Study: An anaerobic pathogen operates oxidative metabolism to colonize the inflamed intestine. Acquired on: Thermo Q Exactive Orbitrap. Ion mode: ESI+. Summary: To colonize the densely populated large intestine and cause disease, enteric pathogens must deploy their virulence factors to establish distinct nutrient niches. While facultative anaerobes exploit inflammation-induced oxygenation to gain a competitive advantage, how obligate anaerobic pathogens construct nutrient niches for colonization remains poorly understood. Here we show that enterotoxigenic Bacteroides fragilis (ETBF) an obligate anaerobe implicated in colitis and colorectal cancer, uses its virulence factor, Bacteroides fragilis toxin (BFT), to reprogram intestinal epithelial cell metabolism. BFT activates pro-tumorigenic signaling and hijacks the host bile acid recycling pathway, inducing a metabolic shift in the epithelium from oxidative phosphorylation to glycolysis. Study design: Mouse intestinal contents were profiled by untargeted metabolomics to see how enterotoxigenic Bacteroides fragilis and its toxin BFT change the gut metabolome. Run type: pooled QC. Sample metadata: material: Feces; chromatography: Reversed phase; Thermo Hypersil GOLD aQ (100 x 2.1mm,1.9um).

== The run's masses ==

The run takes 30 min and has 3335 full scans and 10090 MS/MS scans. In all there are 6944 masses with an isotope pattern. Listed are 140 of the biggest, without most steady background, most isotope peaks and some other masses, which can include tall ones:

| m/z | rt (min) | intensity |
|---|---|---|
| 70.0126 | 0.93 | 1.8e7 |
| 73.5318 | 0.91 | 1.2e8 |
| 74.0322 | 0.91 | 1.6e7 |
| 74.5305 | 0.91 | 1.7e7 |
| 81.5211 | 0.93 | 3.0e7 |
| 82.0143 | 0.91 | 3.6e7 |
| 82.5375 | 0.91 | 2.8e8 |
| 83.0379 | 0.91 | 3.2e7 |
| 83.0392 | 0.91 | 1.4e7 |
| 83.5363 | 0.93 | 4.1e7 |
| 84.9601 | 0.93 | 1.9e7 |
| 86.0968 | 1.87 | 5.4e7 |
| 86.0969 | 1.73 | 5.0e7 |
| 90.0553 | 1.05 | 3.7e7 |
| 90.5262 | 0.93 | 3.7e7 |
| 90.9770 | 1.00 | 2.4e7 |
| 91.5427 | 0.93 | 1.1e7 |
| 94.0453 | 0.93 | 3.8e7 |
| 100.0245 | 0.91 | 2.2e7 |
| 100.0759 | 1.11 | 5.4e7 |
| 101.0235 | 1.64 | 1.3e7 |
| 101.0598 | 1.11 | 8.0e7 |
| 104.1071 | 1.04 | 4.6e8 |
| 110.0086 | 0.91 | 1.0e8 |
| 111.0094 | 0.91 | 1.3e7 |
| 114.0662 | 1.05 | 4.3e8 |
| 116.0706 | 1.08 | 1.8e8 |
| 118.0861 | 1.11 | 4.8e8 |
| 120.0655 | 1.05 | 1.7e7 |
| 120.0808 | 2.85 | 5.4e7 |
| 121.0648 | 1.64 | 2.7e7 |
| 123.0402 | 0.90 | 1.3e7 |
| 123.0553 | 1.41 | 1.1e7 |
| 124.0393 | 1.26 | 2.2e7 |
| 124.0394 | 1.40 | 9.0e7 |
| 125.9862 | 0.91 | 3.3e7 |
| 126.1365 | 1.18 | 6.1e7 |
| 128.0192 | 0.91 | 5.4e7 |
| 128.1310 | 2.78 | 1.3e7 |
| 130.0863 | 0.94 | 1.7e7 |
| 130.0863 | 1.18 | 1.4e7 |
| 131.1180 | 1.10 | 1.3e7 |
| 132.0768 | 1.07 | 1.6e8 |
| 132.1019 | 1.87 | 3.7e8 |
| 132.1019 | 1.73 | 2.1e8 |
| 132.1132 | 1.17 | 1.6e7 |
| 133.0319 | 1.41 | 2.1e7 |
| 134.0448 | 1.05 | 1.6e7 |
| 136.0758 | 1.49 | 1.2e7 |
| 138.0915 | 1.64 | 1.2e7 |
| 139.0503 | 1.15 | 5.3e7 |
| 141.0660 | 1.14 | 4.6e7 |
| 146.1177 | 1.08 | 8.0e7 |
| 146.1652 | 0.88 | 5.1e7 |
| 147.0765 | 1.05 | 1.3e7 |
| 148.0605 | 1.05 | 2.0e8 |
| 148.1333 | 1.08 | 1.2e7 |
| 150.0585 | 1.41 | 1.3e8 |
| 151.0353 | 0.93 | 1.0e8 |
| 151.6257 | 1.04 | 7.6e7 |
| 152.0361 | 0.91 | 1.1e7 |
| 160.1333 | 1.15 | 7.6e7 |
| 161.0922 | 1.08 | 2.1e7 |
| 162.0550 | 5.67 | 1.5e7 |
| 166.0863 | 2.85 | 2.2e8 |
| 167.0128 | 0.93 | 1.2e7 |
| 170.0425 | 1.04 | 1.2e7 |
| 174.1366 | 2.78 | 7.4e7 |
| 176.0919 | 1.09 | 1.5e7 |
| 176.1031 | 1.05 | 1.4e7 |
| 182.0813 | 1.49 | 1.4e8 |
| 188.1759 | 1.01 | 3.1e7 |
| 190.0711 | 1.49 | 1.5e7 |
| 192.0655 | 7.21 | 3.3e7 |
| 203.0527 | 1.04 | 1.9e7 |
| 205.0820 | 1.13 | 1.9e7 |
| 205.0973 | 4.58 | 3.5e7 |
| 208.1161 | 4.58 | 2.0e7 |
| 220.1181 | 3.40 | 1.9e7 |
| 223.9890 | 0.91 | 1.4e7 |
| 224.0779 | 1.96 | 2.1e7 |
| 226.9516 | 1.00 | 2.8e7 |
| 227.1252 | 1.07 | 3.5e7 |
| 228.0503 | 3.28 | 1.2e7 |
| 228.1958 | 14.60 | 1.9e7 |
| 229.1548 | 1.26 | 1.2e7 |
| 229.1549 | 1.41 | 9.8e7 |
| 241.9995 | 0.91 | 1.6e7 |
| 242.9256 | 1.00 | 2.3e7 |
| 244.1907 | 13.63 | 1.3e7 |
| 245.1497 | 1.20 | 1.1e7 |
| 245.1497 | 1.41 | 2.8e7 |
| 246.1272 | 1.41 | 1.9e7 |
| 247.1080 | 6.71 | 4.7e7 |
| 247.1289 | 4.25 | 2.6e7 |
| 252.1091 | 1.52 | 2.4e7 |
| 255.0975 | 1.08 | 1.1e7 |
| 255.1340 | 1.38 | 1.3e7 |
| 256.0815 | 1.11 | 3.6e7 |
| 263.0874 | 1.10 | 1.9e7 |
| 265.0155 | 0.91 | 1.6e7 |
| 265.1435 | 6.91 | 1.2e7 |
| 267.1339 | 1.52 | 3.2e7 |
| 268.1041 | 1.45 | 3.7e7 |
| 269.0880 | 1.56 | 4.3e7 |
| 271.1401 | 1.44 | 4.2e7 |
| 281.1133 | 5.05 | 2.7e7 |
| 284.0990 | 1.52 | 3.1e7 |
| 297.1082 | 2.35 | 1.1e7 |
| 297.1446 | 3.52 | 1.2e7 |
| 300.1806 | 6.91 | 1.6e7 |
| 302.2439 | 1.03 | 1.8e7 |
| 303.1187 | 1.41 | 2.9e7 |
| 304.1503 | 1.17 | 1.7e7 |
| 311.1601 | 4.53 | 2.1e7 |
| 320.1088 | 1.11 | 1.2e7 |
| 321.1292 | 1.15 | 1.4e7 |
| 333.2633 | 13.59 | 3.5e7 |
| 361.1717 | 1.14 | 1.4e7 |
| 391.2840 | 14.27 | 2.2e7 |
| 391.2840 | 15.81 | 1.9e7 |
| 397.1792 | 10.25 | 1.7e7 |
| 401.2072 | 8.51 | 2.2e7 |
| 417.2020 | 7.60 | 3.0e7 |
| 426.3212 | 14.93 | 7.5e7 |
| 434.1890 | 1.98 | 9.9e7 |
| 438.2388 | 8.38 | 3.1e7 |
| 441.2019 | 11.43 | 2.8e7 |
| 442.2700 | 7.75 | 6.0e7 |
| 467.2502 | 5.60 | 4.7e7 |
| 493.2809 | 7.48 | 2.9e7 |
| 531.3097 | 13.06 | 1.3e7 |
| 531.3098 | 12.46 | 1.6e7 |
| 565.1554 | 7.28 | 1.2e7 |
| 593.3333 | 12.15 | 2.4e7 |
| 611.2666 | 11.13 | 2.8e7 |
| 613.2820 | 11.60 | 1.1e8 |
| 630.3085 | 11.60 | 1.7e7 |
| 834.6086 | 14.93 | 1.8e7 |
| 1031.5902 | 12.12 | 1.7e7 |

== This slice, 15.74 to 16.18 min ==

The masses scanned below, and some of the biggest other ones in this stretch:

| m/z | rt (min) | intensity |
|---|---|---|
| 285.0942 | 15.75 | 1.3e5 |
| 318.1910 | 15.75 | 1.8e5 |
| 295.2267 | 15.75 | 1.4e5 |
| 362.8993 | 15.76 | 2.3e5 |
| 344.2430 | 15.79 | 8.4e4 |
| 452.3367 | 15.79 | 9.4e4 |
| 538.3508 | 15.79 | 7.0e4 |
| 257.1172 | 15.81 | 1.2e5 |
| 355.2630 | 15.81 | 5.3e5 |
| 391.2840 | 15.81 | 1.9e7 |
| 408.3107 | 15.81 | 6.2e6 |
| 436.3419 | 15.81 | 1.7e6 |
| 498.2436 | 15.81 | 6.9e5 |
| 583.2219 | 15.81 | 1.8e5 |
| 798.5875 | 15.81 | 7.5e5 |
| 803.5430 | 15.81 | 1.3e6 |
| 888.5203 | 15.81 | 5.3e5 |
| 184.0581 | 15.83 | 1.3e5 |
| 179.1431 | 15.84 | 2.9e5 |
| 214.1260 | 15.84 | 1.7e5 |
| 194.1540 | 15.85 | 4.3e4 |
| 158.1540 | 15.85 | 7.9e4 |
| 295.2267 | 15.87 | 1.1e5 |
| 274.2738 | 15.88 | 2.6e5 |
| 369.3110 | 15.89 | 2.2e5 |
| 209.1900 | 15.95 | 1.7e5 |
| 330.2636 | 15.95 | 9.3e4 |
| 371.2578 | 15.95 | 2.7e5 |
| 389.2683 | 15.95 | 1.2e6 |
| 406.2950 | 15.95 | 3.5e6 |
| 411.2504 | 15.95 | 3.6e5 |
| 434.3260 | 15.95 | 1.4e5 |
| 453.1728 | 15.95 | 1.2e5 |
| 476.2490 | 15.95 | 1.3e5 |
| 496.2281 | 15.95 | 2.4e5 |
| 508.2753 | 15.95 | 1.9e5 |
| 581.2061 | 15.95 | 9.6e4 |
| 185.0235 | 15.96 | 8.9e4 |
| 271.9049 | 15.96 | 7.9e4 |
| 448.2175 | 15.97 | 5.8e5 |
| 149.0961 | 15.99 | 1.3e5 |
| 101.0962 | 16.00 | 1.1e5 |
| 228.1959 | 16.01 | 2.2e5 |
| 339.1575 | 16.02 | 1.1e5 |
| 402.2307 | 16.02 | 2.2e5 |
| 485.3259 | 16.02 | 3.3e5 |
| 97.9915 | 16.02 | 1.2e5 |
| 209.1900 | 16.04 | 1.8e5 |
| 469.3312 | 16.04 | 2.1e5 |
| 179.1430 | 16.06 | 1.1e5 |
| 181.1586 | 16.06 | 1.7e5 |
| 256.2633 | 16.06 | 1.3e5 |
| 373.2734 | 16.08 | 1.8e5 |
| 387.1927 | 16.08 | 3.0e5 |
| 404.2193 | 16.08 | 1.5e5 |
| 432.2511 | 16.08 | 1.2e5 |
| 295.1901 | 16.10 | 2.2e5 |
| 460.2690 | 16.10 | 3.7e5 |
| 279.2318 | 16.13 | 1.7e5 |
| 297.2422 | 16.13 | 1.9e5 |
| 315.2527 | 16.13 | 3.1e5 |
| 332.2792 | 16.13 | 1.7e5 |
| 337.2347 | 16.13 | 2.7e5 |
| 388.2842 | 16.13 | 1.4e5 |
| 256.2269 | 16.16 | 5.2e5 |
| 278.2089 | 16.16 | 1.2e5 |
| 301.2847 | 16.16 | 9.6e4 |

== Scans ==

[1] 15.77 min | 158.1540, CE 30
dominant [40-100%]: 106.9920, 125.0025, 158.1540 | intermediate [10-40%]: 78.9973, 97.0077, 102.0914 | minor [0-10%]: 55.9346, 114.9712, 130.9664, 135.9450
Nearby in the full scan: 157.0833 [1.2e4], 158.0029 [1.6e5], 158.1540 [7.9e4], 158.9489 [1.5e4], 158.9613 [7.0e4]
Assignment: Tentative composition C9H20NO+. Some main peaks are unassigned, so the spectrum may be mixed. The spectrum may be mixed.

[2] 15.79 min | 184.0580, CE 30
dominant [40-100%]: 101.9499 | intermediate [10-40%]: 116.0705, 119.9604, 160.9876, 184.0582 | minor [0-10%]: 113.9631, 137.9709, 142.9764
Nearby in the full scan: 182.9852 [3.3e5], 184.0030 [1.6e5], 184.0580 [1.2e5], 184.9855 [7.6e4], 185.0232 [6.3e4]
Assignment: Reads as inorganic or metal-containing ion. Estimated probability 0.80. The spectrum may be mixed.

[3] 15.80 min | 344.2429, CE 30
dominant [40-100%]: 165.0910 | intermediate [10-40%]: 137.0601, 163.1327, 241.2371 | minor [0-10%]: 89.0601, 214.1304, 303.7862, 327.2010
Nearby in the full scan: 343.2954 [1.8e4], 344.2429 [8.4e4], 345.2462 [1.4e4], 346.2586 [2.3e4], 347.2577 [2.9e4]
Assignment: C18H34NO5+; most likely C18H30O5 as [M+NH4]+. No structure assigned. Estimated probability 0.77.

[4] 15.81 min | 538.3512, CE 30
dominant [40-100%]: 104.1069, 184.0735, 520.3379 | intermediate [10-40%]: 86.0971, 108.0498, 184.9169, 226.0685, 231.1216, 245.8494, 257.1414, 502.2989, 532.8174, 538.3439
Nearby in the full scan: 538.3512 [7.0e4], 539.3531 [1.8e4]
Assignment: Probably LPC 18:1;O, C26H52NO8P, as [M+H]+.

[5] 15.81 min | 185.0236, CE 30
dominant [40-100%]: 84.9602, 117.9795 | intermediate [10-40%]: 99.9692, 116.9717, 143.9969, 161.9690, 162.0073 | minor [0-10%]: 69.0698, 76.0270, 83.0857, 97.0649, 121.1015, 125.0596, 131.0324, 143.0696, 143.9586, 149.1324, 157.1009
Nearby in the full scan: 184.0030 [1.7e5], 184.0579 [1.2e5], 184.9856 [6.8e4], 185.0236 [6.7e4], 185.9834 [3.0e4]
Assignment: Reads as inorganic or metal-containing ion. Estimated probability 0.80. The spectrum may be mixed.

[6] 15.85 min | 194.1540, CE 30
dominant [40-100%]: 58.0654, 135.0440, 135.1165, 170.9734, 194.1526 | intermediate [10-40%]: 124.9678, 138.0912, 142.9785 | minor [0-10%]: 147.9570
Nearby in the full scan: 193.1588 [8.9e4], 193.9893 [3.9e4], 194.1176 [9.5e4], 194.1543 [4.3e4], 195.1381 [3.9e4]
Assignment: Tentative composition C12H20NO+. The spectrum may be mixed.

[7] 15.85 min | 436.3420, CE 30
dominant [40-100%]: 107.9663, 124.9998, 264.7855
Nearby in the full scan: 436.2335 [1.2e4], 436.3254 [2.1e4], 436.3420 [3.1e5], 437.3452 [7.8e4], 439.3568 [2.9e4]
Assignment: Tentative composition C26H46NO4+.

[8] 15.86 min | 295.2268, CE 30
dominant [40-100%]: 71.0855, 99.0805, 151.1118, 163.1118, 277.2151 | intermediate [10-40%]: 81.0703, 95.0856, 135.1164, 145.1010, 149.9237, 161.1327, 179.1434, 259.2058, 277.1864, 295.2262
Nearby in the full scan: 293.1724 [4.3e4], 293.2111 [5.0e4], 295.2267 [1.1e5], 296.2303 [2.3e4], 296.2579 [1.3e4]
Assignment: Precursor loses 2 H2O to 259.2058. Probably FA 18:3;O, C18H30O3, as [M+H]+. Estimated probability 0.74.

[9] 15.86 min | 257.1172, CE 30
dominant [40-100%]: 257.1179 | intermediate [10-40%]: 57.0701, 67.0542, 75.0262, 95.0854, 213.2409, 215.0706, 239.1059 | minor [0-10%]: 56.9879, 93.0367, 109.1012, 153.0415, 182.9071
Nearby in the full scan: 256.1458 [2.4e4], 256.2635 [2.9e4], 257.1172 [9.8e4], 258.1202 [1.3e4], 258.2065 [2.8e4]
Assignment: Precursor loses H2O to 239.1059, C3H6 to 215.0706. Fragments: 239.1059 C16H15O2+, 57.0701 C4H9+. Tentative composition C16H17O3+. Estimated probability 0.79.

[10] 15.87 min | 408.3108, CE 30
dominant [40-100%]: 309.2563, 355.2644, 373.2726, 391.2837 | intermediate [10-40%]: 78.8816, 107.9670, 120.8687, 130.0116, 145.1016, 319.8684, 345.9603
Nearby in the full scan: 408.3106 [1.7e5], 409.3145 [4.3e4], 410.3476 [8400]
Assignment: Precursor loses NH3 to 391.2837. Composition C24H42NO4+; not identified further. This scan alone may not settle the call.

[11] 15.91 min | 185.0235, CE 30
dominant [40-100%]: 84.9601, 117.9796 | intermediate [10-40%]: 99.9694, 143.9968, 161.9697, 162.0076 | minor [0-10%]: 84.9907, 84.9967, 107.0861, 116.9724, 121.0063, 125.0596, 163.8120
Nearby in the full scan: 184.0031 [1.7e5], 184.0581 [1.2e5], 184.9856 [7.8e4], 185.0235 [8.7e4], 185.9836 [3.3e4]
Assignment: Reads as inorganic or metal-containing ion. Estimated probability 0.80. The spectrum may be mixed.

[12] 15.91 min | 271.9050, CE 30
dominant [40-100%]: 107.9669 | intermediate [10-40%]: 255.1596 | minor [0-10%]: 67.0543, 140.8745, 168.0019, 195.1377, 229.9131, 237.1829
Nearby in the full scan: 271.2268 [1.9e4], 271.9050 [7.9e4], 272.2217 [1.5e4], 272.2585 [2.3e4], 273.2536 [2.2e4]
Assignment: Reads as inorganic or metal-containing ion. Estimated probability 0.80.

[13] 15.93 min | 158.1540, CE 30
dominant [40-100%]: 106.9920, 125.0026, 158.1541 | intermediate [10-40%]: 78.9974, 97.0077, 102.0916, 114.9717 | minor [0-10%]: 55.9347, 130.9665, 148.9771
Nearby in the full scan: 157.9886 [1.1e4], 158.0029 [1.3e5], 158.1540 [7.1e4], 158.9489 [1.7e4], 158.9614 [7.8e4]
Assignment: Tentative composition C9H20NO+. Some main peaks are unassigned, so the spectrum may be mixed. The spectrum may be mixed.

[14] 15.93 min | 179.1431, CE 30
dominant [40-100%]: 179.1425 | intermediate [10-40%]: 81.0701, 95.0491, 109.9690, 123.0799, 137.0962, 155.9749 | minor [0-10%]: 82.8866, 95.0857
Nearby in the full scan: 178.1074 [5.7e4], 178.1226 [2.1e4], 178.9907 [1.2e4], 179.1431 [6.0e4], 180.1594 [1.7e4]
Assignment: Precursor loses C3H6 to 137.0962, C4H8 to 123.0799. Composition C12H19O+; not identified further. Estimated probability 0.96.
Possible structures for C12H18O [M+H]+ (probability): 4a,8a-dimethyl-5,6,7,8-tetrahydronaphthalen-2-ol, CC12C=CC(O)=CC1(C)CCCC2: 13% | 5-[(Z)-hept-2-enyl]cyclopent-2-en-1-one, CCCCC=CCC1CC=CC1=O: 5% | other: 82%

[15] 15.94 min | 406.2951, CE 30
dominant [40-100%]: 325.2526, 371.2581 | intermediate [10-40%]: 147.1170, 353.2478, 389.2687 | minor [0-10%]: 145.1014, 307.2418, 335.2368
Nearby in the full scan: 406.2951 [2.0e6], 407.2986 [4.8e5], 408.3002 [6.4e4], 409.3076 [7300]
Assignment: Precursor loses NH3 to 389.2687, H2O + NH3 to 371.2581. [M+NH4]+ of C24H36O4, probably 3,12-Diketocholanic acid, CC(CCC(=O)O)C1CCC2C3CCC4CC(=O)CCC4(C)C3CC(=O)C12C. Estimated probability 0.72.
Possible structures for C24H36O4 [M+NH4]+ (probability): 3,12-Diketocholanic acid, CC(CCC(=O)O)C1CCC2C3CCC4CC(=O)CCC4(C)C3CC(=O)C12C: 72% | 3,7-Diketocholanic acid, CC(CCC(=O)O)C1CCC2C3C(=O)CC4CC(=O)CCC4(C)C3CCC12C: 5% | other: 23%

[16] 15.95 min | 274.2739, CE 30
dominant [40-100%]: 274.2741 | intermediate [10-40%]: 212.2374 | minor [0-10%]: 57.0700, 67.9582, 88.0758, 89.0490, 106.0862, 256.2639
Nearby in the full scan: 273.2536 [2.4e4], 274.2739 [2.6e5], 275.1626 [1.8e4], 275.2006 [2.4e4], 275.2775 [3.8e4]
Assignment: Precursor loses H2O to 256.2639. Tentatively Lauryldiethanolamine, CCCCCCCCCCCCN(CCO)CCO or a related isomer (C16H35NO2, [M+H]+). Estimated probability 0.69. Class: Organonitrogen compounds.

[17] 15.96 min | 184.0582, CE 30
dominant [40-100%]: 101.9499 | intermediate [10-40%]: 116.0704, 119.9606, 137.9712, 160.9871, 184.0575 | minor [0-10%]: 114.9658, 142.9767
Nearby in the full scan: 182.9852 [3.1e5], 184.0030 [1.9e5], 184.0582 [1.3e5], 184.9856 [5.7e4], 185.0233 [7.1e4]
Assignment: Reads as inorganic or metal-containing ion. Estimated probability 0.80. The spectrum may be mixed.

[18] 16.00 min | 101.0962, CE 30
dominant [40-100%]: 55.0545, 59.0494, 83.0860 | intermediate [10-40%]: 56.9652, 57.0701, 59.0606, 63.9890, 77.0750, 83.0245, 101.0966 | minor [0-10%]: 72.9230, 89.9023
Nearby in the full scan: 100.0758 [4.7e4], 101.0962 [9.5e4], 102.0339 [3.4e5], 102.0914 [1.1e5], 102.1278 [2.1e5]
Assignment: Precursor loses H2O to 83.0860, C3H6 to 59.0494, C2H6O to 55.0545. Assigned product ions: 83.0860 C6H11+, 55.0545 C4H7+. C6H13O+; most likely C6H12O as [M+H]+. No structure assigned. Estimated probability 0.87.
Possible structures for C6H12O [M+H]+ (probability): Ethyl isopropyl ketone, CCC(=O)C(C)C: 12% | Methyl isobutyl ketone, CC(=O)CC(C)C: 3% | other: 85%

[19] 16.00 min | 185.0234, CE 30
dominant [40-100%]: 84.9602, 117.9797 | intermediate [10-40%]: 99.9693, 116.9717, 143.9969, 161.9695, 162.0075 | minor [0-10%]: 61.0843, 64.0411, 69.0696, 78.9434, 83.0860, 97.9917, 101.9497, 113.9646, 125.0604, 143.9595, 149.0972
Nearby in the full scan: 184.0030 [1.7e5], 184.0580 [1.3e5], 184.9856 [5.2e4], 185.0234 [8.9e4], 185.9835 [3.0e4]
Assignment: Reads as inorganic or metal-containing ion. Estimated probability 0.80. The spectrum may be mixed.

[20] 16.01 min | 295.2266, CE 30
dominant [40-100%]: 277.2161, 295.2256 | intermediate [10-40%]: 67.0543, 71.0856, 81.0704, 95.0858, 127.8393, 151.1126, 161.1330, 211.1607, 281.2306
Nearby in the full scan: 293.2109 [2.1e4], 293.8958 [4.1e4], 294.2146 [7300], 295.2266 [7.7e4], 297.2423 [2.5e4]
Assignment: Precursor loses H2O to 277.2161. Fragment formulas: 277.2161 C18H29O2+, 71.0856 C5H11+. Composition C18H31O3+; not identified further. Estimated probability 1.00.

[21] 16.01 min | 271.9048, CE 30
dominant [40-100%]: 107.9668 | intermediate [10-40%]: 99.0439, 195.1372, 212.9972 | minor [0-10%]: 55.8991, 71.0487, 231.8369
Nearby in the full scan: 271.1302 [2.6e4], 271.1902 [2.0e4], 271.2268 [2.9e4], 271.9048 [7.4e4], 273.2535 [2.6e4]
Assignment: Reads as inorganic or metal-containing ion. This scan alone may not settle the call. Estimated probability 0.78.

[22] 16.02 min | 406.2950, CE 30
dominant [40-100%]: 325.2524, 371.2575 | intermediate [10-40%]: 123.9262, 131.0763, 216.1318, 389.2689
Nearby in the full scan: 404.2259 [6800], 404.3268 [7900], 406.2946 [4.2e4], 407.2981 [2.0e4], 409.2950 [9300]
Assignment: Precursor loses NH3 to 389.2689, H2O + NH3 to 371.2575. [M+NH4]+ of C24H36O4; best candidate, uncertain: 3,12-Diketocholanic acid, CC(CCC(=O)O)C1CCC2C3CCC4CC(=O)CCC4(C)C3CC(=O)C12C. Estimated probability 0.58. Class: Steroids and steroid derivatives.
Possible structures for C24H36O4 [M+NH4]+ (probability): 3,12-Diketocholanic acid, CC(CCC(=O)O)C1CCC2C3CCC4CC(=O)CCC4(C)C3CC(=O)C12C: 58% | 3,7-Diketocholanic acid, CC(CCC(=O)O)C1CCC2C3C(=O)CC4CC(=O)CCC4(C)C3CCC12C: 7% | 7,12-Dioxo-5beta-cholan-24-oic acid, CC(CCC(=O)O)C1CCC2C3C(=O)CC4CCCCC4(C)C3CC(=O)C12C: 3% | other: 32%

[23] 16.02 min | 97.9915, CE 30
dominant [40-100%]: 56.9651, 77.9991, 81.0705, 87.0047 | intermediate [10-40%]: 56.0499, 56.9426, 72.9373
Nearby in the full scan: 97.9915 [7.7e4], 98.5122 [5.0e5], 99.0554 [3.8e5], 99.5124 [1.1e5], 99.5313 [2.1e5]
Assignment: No confident match or formula. The spectrum may be mixed.

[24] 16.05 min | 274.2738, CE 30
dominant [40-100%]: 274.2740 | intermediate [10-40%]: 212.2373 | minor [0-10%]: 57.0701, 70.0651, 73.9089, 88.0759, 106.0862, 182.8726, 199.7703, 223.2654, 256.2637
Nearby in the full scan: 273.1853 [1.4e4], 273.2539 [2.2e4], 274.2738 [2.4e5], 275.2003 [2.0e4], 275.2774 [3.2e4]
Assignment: Precursor loses H2O to 256.2637. Tentatively Lauryldiethanolamine, CCCCCCCCCCCCN(CCO)CCO or a related isomer (C16H35NO2, [M+H]+). Estimated probability 0.68. Class: Organonitrogen compounds.

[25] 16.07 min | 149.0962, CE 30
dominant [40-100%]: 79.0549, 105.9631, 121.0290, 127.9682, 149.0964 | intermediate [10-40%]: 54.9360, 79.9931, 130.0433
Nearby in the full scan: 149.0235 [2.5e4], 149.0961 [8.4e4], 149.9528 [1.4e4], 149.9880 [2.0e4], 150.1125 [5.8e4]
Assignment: Composition C10H13O+; not identified further. This scan alone may not settle the call.

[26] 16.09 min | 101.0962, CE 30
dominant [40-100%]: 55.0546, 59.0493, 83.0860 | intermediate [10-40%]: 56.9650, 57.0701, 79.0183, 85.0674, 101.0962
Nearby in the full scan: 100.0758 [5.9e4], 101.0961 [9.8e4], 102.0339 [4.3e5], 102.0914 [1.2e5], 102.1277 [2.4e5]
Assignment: Assigned ions: 83.0860 C6H11+, 59.0493 C3H7O+, 57.0701 C4H9+, 55.0546 C4H7+. C6H13O+; most likely C6H12O as [M+H]+. No structure assigned. Estimated probability 0.88.
Possible structures for C6H12O [M+H]+ (probability): Ethyl isopropyl ketone, CCC(=O)C(C)C: 12% | Methyl isobutyl ketone, CC(=O)CC(C)C: 3% | other: 85%

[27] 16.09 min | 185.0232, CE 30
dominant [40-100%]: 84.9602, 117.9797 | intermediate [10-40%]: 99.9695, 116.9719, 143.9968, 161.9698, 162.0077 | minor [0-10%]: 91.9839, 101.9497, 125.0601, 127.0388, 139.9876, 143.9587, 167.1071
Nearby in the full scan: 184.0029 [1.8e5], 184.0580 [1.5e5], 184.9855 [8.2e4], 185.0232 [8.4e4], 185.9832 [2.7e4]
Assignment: Reads as inorganic or metal-containing ion. Estimated probability 0.80. The spectrum may be mixed.

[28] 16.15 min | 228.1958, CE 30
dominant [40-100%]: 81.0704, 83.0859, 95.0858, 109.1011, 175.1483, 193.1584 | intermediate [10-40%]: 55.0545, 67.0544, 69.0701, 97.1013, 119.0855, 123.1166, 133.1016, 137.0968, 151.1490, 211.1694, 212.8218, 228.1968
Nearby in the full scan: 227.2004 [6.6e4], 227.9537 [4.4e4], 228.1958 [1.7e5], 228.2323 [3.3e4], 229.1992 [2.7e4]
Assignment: Composition C13H26NO2+; not identified further. Estimated probability 1.00. Class: Fatty Acyls.

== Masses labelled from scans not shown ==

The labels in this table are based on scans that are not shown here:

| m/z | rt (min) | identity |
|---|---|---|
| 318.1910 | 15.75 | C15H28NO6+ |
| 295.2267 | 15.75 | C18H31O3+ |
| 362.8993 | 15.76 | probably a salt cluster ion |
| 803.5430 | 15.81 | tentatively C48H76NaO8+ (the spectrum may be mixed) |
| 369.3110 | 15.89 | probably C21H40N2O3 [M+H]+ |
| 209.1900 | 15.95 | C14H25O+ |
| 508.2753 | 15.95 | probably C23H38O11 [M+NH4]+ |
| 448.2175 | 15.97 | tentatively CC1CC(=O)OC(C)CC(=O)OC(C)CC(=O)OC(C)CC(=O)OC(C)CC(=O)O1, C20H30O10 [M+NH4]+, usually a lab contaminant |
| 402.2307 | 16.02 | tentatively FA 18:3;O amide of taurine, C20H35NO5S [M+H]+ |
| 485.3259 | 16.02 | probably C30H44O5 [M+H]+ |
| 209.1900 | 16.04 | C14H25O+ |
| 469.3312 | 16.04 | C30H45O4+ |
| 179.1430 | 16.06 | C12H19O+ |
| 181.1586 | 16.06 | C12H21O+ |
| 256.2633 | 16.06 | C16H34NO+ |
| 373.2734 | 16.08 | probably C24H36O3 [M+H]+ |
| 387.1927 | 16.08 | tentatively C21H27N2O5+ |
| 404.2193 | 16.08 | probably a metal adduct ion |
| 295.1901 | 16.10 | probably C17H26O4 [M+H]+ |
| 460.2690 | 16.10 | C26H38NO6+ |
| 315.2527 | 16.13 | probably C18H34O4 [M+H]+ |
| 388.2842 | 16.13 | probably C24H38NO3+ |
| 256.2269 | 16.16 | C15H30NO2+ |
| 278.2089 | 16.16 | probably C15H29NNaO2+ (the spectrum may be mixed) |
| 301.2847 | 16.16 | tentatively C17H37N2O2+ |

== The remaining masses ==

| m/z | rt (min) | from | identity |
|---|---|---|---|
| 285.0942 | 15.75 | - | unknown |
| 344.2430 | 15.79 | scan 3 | probably C18H30O5 [M+NH4]+ |
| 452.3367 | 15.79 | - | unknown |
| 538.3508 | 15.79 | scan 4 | likely LPC 18:1;O, C26H52NO8P [M+H]+ |
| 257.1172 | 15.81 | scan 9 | tentatively C16H17O3+ |
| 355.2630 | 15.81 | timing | probably [M+H-2H2O]+ of the molecule that gives 408.3107 (C24H38O4) |
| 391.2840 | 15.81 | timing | probably [M+H]+ of the molecule that gives 408.3107 (C24H38O4) |
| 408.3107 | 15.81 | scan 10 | probably C24H42NO4+, which with 391.2840, 355.2630 and 798.5875 fits [M+NH4]+ of C24H38O4 |
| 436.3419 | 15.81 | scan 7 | tentatively C26H46NO4+ |
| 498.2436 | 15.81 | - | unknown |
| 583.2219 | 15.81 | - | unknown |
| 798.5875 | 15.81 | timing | probably [2M+NH4]+ of the molecule that gives 408.3107 (C24H38O4) |
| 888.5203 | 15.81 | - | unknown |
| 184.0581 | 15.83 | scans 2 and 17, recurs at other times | probably an inorganic or metal-containing ion (perhaps background, or a peak's tail) |
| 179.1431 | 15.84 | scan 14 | C12H19O+ |
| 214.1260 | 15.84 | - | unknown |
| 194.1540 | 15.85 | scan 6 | tentatively C12H20NO+ (the spectrum may be mixed) |
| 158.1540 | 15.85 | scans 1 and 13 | tentatively C9H20NO+ (the spectrum may be mixed) |
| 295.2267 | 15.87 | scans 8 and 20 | likely FA 18:3;O, C18H30O3 [M+H]+ |
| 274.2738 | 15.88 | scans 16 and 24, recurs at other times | tentatively Lauryldiethanolamine or an isomer, C16H35NO2 [M+H]+, usually a lab contaminant (perhaps background, or a peak's tail) |
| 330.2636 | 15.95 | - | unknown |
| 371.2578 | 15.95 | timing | probably [M+H-H2O]+ of the molecule that gives 406.2950 (likely 3,12-Diketocholanic acid) |
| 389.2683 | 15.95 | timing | probably [M+H]+ of the molecule that gives 406.2950 (likely 3,12-Diketocholanic acid) |
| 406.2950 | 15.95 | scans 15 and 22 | likely 3,12-Diketocholanic acid, C24H36O4 [M+NH4]+ |
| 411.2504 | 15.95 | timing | probably [M+Na]+ of the molecule that gives 406.2950 (likely 3,12-Diketocholanic acid) |
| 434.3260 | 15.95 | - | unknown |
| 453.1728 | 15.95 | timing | probably [M+Na]+ of the molecule that gives 448.2175 (C20H30O10), usually a lab contaminant |
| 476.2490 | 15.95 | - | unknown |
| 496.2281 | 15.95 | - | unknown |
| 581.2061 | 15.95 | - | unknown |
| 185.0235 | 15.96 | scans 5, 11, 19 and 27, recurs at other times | probably an inorganic or metal-containing ion (perhaps background, or a peak's tail) |
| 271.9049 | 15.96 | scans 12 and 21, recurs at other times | probably an inorganic or metal-containing ion (perhaps background, or a peak's tail) |
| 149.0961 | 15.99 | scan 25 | probably C10H13O+ |
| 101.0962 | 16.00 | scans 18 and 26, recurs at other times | probably C6H12O [M+H]+ (perhaps background, or a peak's tail) |
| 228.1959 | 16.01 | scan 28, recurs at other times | C13H26NO2+ (perhaps background, or a peak's tail) |
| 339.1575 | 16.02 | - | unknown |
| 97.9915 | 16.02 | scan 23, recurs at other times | unknown (perhaps background, or a peak's tail) |
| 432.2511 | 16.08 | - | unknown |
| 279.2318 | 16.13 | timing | probably [M+H-2H2O]+ of the molecule that gives 315.2527 (C18H34O4) |
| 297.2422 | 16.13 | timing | probably [M+H-H2O]+ of the molecule that gives 315.2527 (C18H34O4) |
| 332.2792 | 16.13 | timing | probably [M+NH4]+ of the molecule that gives 315.2527 (C18H34O4) |
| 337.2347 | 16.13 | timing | probably [M+Na]+ of the molecule that gives 315.2527 (C18H34O4) |

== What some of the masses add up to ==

- At 15.81 min, 4 masses probably come from one molecule, C24H38O4: 408.3107 [M+NH4]+, 391.2840 [M+H]+, 355.2630 [M+H-2H2O]+ and 798.5875 [2M+NH4]+.
- At 15.95 min, 4 masses probably come from one molecule, likely 3,12-Diketocholanic acid (C24H36O4): 406.2950 [M+NH4]+, 389.2683 [M+H]+, 411.2504 [M+Na]+ and 371.2578 [M+H-H2O]+.
- At 15.97 min, 2 masses probably come from one molecule, tentatively CC1CC(=O)OC(C)CC(=O)OC(C)CC(=O)OC(C)CC(=O)OC(C)CC(=O)O1 (C20H30O10), usually a lab contaminant: 448.2175 [M+NH4]+ and 453.1728 [M+Na]+.
- At 16.13 min, 5 masses probably come from one molecule, C18H34O4: 315.2527 [M+H]+, 337.2347 [M+Na]+, 332.2792 [M+NH4]+, 297.2422 [M+H-H2O]+ and 279.2318 [M+H-2H2O]+.